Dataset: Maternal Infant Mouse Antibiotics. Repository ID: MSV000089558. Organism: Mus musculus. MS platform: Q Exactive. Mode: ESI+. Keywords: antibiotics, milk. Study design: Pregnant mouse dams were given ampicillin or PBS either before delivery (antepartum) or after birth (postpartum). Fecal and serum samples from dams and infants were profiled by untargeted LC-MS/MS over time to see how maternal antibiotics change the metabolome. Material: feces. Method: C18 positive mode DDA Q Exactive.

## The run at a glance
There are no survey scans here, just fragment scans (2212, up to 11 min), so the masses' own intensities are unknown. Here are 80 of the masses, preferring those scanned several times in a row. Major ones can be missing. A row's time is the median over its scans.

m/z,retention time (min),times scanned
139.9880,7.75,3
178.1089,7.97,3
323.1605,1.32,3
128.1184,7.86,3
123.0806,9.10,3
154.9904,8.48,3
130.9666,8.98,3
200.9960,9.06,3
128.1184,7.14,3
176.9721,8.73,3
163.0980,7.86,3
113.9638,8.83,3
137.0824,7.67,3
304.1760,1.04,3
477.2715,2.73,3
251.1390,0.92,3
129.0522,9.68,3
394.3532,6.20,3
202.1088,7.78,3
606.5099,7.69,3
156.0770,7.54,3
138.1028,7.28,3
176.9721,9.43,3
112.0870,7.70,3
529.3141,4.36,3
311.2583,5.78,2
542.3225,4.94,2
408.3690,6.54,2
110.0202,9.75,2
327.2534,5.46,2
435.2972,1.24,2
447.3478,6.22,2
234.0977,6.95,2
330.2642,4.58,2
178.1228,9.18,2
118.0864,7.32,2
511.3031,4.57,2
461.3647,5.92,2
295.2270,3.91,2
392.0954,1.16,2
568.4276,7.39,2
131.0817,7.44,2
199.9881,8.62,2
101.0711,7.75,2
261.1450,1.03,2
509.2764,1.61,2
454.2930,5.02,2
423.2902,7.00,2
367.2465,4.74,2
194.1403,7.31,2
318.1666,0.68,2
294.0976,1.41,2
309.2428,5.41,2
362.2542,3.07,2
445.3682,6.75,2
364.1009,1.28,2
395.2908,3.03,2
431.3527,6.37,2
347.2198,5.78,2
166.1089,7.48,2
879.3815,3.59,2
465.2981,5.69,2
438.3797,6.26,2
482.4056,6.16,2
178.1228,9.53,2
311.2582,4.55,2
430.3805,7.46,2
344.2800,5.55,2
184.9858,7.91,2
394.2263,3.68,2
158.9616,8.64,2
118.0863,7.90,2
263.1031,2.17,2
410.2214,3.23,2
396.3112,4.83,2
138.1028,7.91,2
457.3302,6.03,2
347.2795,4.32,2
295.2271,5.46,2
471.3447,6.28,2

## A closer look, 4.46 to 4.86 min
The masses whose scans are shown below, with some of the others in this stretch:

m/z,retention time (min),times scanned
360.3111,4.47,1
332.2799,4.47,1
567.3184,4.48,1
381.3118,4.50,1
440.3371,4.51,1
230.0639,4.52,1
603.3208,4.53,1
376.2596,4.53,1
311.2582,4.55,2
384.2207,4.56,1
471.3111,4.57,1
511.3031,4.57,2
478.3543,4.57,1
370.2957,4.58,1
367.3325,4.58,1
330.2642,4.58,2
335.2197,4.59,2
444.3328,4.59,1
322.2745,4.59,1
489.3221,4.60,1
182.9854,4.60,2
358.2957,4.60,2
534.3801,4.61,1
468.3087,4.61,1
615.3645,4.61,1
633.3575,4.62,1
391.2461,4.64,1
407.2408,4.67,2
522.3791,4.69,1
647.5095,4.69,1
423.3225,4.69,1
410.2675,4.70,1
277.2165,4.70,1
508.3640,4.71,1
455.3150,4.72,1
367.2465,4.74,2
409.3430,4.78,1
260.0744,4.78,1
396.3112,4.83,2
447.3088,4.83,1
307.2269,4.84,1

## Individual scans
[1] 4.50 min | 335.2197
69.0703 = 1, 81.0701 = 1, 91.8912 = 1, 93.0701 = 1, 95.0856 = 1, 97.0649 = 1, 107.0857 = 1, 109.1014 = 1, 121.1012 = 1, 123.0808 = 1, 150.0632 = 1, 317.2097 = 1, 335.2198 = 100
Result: Best ion formula, uncertain: C18H32NaO4+. (p = 0.75).
Peak formulas, by exact mass: m/z 69.0703 C5H9+; m/z 81.0701 C6H9+; m/z 93.0701 C7H9+; m/z 95.0856 C7H11+; m/z 97.0649 C6H9O+; m/z 107.0857 C8H11+; m/z 109.1014 C8H13+; m/z 123.0808 C8H11O+; m/z 317.2097 C18H30NaO3+; m/z 335.2198 precursor

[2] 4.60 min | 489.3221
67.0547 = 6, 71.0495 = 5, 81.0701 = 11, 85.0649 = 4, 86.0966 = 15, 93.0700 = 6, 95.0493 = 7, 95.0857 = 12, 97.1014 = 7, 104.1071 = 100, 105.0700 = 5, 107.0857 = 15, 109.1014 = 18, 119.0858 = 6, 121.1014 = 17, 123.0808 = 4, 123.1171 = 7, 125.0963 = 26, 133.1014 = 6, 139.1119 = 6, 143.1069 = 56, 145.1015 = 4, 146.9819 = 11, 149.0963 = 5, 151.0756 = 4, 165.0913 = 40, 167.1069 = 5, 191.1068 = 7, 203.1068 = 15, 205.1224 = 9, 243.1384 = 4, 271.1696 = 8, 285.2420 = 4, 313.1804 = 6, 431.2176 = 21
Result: By mass alone: 167.1069 C10H15O2+, 165.0913 C10H13O2+, 143.1069 C8H15O2+, 139.1119 C9H15O+, 133.1014 C10H13+, 125.0963 C8H13O+, 123.1171 C9H15+, 119.0858 C9H11+, 109.1014 C8H13+, 107.0857 C8H11+, 104.1071 C5H14NO+, 97.1014 C7H13+, 95.0857 C7H11+, 95.0493 C6H7O+, 93.0700 C7H9+, 86.0966 C5H12N+, 81.0701 C6H9+, 67.0547 C5H7+. Often a marker: 104.1071 (choline), 86.0966 (leucine or isoleucine immonium); isomers are possible.

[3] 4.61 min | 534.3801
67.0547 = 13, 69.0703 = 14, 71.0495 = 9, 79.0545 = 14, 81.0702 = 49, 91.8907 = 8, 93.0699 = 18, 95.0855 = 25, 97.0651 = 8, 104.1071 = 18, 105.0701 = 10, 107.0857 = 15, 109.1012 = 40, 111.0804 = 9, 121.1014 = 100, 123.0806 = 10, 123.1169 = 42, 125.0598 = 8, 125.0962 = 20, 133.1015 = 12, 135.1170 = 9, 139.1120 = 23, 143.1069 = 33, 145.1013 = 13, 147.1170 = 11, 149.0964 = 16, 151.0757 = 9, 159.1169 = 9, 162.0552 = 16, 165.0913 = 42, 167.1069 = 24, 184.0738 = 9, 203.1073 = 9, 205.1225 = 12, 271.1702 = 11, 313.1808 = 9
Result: Ion formula C31H52NO6+; adduct and structure open. (p = 0.98).
Peak formulas, by exact mass: m/z 67.0547 C5H7+; m/z 69.0703 C5H9+; m/z 71.0495 C4H7O+; m/z 79.0545 C6H7+; m/z 81.0702 C6H9+; m/z 93.0699 C7H9+; m/z 95.0855 C7H11+; m/z 97.0651 C6H9O+; m/z 105.0701 C8H9+; m/z 107.0857 C8H11+; m/z 109.1012 C8H13+; m/z 111.0804 C7H11O+; m/z 123.0806 C8H11O+; m/z 123.1169 C9H15+; m/z 125.0598 C7H9O2+; m/z 125.0962 C8H13O+; m/z 133.1015 C10H13+; m/z 135.1170 C10H15+; m/z 139.1120 C9H15O+; m/z 143.1069 C8H15O2+; m/z 145.1013 C11H13+; m/z 147.1170 C11H15+; m/z 149.0964 C10H13O+; m/z 151.0757 C9H11O2+; m/z 159.1169 C12H15+; m/z 162.0552 C9H8NO2+; m/z 165.0913 C10H13O2+; m/z 167.1069 C10H15O2+; m/z 203.1073 C13H15O2+; m/z 205.1225 C13H17O2+; m/z 271.1702 C18H23O2+

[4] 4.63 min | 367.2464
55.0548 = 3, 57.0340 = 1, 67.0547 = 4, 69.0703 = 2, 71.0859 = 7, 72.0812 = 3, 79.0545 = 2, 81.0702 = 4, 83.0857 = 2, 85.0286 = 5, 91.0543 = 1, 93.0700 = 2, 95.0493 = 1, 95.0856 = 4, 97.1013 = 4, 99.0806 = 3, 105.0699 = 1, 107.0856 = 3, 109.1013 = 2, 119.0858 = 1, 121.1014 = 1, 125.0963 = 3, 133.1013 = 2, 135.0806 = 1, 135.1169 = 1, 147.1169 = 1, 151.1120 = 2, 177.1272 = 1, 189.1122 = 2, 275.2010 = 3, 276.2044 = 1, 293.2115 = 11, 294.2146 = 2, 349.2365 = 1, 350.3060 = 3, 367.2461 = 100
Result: [M+Na]+ of C19H36O5; a weak lead is bempedoic acid, CC(C)(CCCCCC(O)CCCCCC(C)(C)C(=O)O)C(=O)O or something close to it. A better scan would help confirm this. (p = 0.51).
Peak formulas, by exact mass: m/z 55.0548 C4H7+; m/z 57.0340 C3H5O+; m/z 67.0547 C5H7+; m/z 69.0703 C5H9+; m/z 71.0859 C5H11+; m/z 79.0545 C6H7+; m/z 81.0702 C6H9+; m/z 83.0857 C6H11+; m/z 85.0286 C4H5O2+; m/z 91.0543 C7H7+; m/z 93.0700 C7H9+; m/z 95.0493 C6H7O+; m/z 95.0856 C7H11+; m/z 97.1013 C7H13+; m/z 99.0806 C6H11O+; m/z 105.0699 C8H9+; m/z 107.0856 C8H11+; m/z 109.1013 C8H13+; m/z 119.0858 C9H11+; m/z 125.0963 C8H13O+; m/z 133.1013 C10H13+; m/z 135.0806 C9H11O+; m/z 135.1169 C10H15+; m/z 147.1169 C11H15+; m/z 151.1120 C10H15O+; m/z 177.1272 C12H17O+; m/z 189.1122 C9H17O4+; m/z 275.2010 C18H27O2+; m/z 293.2115 C18H29O3+; m/z 349.2365 C19H34NaO4+; m/z 367.2461 precursor

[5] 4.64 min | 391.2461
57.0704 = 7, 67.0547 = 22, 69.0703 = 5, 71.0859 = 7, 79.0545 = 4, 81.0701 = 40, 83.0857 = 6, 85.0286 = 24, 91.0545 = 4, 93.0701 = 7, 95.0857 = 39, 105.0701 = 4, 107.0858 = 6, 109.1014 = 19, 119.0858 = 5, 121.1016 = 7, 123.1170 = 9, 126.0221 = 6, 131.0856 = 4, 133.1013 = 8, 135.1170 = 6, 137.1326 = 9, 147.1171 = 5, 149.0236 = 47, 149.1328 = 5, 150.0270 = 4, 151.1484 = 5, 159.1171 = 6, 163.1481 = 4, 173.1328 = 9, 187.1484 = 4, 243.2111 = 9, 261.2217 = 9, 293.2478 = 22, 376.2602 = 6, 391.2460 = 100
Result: C21H36NaO5+; most likely C21H36O5 as [M+Na]+. No structure assigned. (p = 0.89).
Peak formulas, by exact mass: m/z 57.0704 C4H9+; m/z 67.0547 C5H7+; m/z 69.0703 C5H9+; m/z 71.0859 C5H11+; m/z 79.0545 C6H7+; m/z 81.0701 C6H9+; m/z 83.0857 C6H11+; m/z 85.0286 C4H5O2+; m/z 91.0545 C7H7+; m/z 93.0701 C7H9+; m/z 95.0857 C7H11+; m/z 105.0701 C8H9+; m/z 107.0858 C8H11+; m/z 109.1014 C8H13+; m/z 119.0858 C9H11+; m/z 123.1170 C9H15+; m/z 131.0856 C10H11+; m/z 133.1013 C10H13+; m/z 135.1170 C10H15+; m/z 137.1326 C10H17+; m/z 147.1171 C11H15+; m/z 149.0236 C8H5O3+; m/z 149.1328 C11H17+; m/z 151.1484 C11H19+; m/z 159.1171 C12H15+; m/z 163.1481 C12H19+; m/z 173.1328 C13H17+; m/z 187.1484 C14H19+; m/z 243.2111 C18H27+; m/z 261.2217 C18H29O+; m/z 293.2478 C19H33O2+; m/z 391.2460 precursor

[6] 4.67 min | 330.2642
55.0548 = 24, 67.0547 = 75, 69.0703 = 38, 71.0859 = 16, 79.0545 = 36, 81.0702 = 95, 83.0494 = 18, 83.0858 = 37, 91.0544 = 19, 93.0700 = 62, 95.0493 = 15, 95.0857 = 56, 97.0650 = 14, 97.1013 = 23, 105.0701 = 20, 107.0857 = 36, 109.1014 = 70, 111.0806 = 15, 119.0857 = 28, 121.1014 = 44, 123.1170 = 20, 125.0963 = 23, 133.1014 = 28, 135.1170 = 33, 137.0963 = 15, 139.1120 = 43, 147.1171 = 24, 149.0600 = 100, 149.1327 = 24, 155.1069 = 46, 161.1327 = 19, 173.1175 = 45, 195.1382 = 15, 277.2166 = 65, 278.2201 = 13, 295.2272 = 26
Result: Ion formula C18H36NO4+; adduct and structure open. (p = 1.00).
Peak formulas, by exact mass: m/z 55.0548 C4H7+; m/z 67.0547 C5H7+; m/z 69.0703 C5H9+; m/z 71.0859 C5H11+; m/z 79.0545 C6H7+; m/z 81.0702 C6H9+; m/z 83.0494 C5H7O+; m/z 83.0858 C6H11+; m/z 91.0544 C7H7+; m/z 93.0700 C7H9+; m/z 95.0493 C6H7O+; m/z 95.0857 C7H11+; m/z 97.0650 C6H9O+; m/z 97.1013 C7H13+; m/z 105.0701 C8H9+; m/z 107.0857 C8H11+; m/z 109.1014 C8H13+; m/z 111.0806 C7H11O+; m/z 119.0857 C9H11+; m/z 123.1170 C9H15+; m/z 125.0963 C8H13O+; m/z 133.1014 C10H13+; m/z 135.1170 C10H15+; m/z 137.0963 C9H13O+; m/z 139.1120 C9H15O+; m/z 147.1171 C11H15+; m/z 149.0600 C9H9O2+; m/z 149.1327 C11H17+; m/z 155.1069 C9H15O2+; m/z 161.1327 C12H17+; m/z 173.1175 C9H17O3+; m/z 277.2166 C18H29O2+; m/z 295.2272 C18H31O3+

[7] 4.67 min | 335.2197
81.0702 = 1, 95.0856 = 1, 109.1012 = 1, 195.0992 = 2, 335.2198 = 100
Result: C18H32NaO4+; most likely C18H32O4 as [M+Na]+. No structure assigned. (p = 0.86).
Peak formulas, by exact mass: m/z 81.0702 C6H9+; m/z 95.0856 C7H11+; m/z 109.1012 C8H13+; m/z 195.0992 C9H16NaO3+; m/z 335.2198 precursor
Chance of each structure for C18H32O4 [M+Na]+: 9-hydroxy-9-[(1E,3Z)-nona-1,3-dienoxy]nonanoic acid, CCCCCC=CC=COC(O)CCCCCCCC(=O)O (0.07); none of these (0.93)

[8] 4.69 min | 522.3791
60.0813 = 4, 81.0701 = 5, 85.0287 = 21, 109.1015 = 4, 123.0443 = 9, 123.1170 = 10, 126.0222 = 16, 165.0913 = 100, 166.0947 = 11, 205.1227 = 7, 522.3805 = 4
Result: Best ion formula, uncertain: C30H52NO6+. A better scan would help confirm this. (p = 0.81).
Peak formulas, by exact mass: m/z 60.0813 C3H10N+; m/z 81.0701 C6H9+; m/z 85.0287 C4H5O2+; m/z 109.1015 C8H13+; m/z 123.0443 C7H7O2+; m/z 123.1170 C9H15+; m/z 165.0913 C10H13O2+; m/z 205.1227 C13H17O2+; m/z 522.3805 precursor

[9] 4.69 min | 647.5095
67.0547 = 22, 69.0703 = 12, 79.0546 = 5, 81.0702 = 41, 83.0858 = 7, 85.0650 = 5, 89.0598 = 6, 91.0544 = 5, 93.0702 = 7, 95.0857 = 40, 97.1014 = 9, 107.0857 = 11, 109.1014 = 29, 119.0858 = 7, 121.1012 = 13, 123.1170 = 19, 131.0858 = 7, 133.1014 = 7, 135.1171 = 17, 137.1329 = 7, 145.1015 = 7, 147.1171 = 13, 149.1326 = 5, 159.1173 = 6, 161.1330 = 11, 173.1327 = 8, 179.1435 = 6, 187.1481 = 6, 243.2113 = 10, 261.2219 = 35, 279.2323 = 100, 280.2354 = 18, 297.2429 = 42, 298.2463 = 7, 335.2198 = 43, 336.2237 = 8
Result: Ion formula C36H71O9+; adduct and structure open. This ion alone may not settle the call. (p = 0.95).
Peak formulas, by exact mass: m/z 67.0547 C5H7+; m/z 69.0703 C5H9+; m/z 79.0546 C6H7+; m/z 81.0702 C6H9+; m/z 83.0858 C6H11+; m/z 85.0650 C5H9O+; m/z 91.0544 C7H7+; m/z 93.0702 C7H9+; m/z 95.0857 C7H11+; m/z 97.1014 C7H13+; m/z 107.0857 C8H11+; m/z 109.1014 C8H13+; m/z 119.0858 C9H11+; m/z 123.1170 C9H15+; m/z 131.0858 C10H11+; m/z 133.1014 C10H13+; m/z 135.1171 C10H15+; m/z 137.1329 C10H17+; m/z 145.1015 C11H13+; m/z 147.1171 C11H15+; m/z 149.1326 C11H17+; m/z 159.1173 C12H15+; m/z 161.1330 C12H17+; m/z 173.1327 C13H17+; m/z 179.1435 C12H19O+; m/z 187.1481 C14H19+; m/z 243.2113 C18H27+; m/z 261.2219 C18H29O+; m/z 279.2323 C18H31O2+; m/z 297.2429 C18H33O3+

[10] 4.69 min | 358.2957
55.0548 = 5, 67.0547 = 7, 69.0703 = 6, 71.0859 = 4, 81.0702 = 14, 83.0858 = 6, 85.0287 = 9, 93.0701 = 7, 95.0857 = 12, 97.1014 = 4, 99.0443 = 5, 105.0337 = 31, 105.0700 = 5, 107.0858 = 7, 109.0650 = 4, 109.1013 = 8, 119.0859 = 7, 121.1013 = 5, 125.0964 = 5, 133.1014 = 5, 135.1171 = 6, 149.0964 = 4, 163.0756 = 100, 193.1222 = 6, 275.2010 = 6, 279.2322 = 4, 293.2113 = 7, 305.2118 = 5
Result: Best ion formula, uncertain: C20H40NO4+. (p = 0.78).
Peak formulas, by exact mass: m/z 55.0548 C4H7+; m/z 67.0547 C5H7+; m/z 69.0703 C5H9+; m/z 71.0859 C5H11+; m/z 81.0702 C6H9+; m/z 83.0858 C6H11+; m/z 85.0287 C4H5O2+; m/z 93.0701 C7H9+; m/z 95.0857 C7H11+; m/z 97.1014 C7H13+; m/z 99.0443 C5H7O2+; m/z 105.0337 C7H5O+; m/z 105.0700 C8H9+; m/z 107.0858 C8H11+; m/z 109.0650 C7H9O+; m/z 109.1013 C8H13+; m/z 119.0859 C9H11+; m/z 125.0964 C8H13O+; m/z 133.1014 C10H13+; m/z 135.1171 C10H15+; m/z 149.0964 C10H13O+; m/z 163.0756 C10H11O2+; m/z 193.1222 C12H17O2+; m/z 279.2322 C18H31O2+

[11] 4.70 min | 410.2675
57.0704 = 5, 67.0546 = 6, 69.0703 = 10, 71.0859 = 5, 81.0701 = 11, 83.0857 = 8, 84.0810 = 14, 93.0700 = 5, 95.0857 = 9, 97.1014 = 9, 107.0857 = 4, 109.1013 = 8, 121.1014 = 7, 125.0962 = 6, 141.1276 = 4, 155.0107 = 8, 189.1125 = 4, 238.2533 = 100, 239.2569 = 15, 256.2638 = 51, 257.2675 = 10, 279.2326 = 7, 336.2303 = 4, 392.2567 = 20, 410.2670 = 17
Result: [M+H]+ of LPE O-14:1, C19H40NO6P. (p = 0.90).
Peak formulas, by exact mass: m/z 57.0704 C4H9+; m/z 67.0546 C5H7+; m/z 69.0703 C5H9+; m/z 71.0859 C5H11+; m/z 81.0701 C6H9+; m/z 83.0857 C6H11+; m/z 84.0810 C5H10N+; m/z 93.0700 C7H9+; m/z 95.0857 C7H11+; m/z 97.1014 C7H13+; m/z 107.0857 C8H11+; m/z 109.1013 C8H13+; m/z 125.0962 C8H13O+; m/z 141.1276 C9H17O+; m/z 155.0107 C3H8O5P+; m/z 238.2533 C16H32N+; m/z 256.2638 C16H34NO+; m/z 279.2326 C18H31O2+; m/z 336.2303 C16H35NO4P+; m/z 392.2567 C19H39NO5P+; m/z 410.2670 precursor

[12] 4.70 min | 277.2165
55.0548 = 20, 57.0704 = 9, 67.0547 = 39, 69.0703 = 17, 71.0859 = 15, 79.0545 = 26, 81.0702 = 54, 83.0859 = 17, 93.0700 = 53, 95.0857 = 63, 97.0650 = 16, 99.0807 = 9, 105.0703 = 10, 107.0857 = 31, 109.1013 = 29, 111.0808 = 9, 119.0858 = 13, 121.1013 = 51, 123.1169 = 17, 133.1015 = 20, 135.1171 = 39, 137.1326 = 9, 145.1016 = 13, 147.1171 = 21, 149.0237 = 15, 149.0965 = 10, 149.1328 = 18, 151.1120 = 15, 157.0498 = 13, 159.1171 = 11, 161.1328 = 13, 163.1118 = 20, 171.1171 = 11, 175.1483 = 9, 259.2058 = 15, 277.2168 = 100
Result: Ion formula C18H29O2+; adduct and structure open. (p = 1.00).
Peak formulas, by exact mass: m/z 55.0548 C4H7+; m/z 57.0704 C4H9+; m/z 67.0547 C5H7+; m/z 69.0703 C5H9+; m/z 71.0859 C5H11+; m/z 79.0545 C6H7+; m/z 81.0702 C6H9+; m/z 83.0859 C6H11+; m/z 93.0700 C7H9+; m/z 95.0857 C7H11+; m/z 97.0650 C6H9O+; m/z 99.0807 C6H11O+; m/z 105.0703 C8H9+; m/z 107.0857 C8H11+; m/z 109.1013 C8H13+; m/z 111.0808 C7H11O+; m/z 119.0858 C9H11+; m/z 123.1169 C9H15+; m/z 133.1015 C10H13+; m/z 135.1171 C10H15+; m/z 137.1326 C10H17+; m/z 145.1016 C11H13+; m/z 147.1171 C11H15+; m/z 149.0965 C10H13O+; m/z 149.1328 C11H17+; m/z 151.1120 C10H15O+; m/z 159.1171 C12H15+; m/z 161.1328 C12H17+; m/z 163.1118 C11H15O+; m/z 175.1483 C13H19+; m/z 259.2058 C18H27O+; m/z 277.2168 precursor

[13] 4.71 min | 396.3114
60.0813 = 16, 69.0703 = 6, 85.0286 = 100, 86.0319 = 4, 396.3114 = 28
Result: Ion formula C23H42NO4+; adduct and structure open. (p = 1.00). Class: Fatty Acyls.
Peak formulas, by exact mass: m/z 60.0813 C3H10N+; m/z 69.0703 C5H9+; m/z 85.0286 C4H5O2+; m/z 396.3114 precursor

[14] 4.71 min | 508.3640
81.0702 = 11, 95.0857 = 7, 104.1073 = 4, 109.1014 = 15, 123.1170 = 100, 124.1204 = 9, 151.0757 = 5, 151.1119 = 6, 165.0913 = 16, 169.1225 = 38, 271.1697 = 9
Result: C29H50NO6+; most likely C29H46O6 as [M+NH4]+. No structure assigned. (p = 0.93).
Peak formulas, by exact mass: m/z 81.0702 C6H9+; m/z 95.0857 C7H11+; m/z 109.1014 C8H13+; m/z 123.1170 C9H15+; m/z 151.0757 C9H11O2+; m/z 151.1119 C10H15O+; m/z 165.0913 C10H13O2+; m/z 169.1225 C10H17O2+; m/z 271.1697 C18H23O2+

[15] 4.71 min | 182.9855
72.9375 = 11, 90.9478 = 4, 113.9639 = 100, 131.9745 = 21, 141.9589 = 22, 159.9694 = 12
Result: Likely inorganic or metal-containing ion. (p = 0.80)

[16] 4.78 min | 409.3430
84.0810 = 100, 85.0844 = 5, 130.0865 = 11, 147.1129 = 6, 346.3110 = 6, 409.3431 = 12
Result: C24H45N2O3+; most likely C24H44N2O3 as [M+H]+. No structure assigned. (p = 0.99). Class: Carboxylic acids and derivatives.
Peak formulas, by exact mass: m/z 84.0810 C5H10N+; m/z 130.0865 C6H12NO2+; m/z 147.1129 C6H15N2O2+; m/z 346.3110 C23H40NO+; m/z 409.3431 precursor

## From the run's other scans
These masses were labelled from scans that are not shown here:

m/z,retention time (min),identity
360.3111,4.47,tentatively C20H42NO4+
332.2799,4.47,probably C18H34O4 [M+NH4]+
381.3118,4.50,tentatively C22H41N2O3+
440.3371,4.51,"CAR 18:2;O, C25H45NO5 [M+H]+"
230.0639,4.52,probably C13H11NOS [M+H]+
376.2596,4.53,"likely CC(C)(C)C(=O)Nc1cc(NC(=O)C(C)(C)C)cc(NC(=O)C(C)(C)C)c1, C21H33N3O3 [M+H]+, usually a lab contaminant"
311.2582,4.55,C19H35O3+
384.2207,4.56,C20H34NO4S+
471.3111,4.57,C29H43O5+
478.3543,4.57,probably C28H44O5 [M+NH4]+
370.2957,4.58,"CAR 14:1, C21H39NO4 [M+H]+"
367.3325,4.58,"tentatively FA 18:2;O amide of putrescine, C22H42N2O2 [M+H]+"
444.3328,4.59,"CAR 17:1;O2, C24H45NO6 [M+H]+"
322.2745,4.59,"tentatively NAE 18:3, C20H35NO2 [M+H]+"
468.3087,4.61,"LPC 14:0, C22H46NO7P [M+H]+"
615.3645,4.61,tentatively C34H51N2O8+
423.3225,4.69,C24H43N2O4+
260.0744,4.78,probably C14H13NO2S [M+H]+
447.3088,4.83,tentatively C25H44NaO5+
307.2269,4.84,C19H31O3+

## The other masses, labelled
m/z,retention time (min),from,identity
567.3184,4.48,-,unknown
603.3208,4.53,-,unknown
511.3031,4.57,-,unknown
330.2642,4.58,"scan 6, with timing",probably [M+NH4]+ of the molecule that gives 335.2197 (C18H32O4)
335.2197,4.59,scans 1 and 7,probably C18H32O4 [M+Na]+
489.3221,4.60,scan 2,unknown
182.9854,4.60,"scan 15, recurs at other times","probably an inorganic or metal-containing ion (perhaps background, or a peak's tail)"
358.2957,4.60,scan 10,tentatively C20H40NO4+
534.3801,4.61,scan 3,C31H52NO6+
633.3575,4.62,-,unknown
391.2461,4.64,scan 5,probably C21H36O5 [M+Na]+
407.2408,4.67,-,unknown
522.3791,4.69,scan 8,tentatively C30H52NO6+
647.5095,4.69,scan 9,probably C36H71O9+
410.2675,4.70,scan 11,"LPE O-14:1, C19H40NO6P [M+H]+"
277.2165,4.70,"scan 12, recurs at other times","C18H29O2+ (perhaps background, or a peak's tail)"
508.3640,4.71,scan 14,probably C29H46O6 [M+NH4]+
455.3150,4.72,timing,probably [M+H-2H2O]+ of the molecule that gives 508.3640 (C29H46O6)
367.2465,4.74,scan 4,"tentatively bempedoic acid or an isomer, C19H36O5 [M+Na]+"
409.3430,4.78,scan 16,probably C24H44N2O3 [M+H]+
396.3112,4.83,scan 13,C23H42NO4+

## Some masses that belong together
- At 4.59 min, 2 masses probably come from one molecule, C18H32O4: 335.2197 [M+Na]+ and 330.2642 [M+NH4]+.
- At 4.71 min, 2 masses probably come from one molecule, C29H46O6: 508.3640 [M+NH4]+ and 455.3150 [M+H-2H2O]+.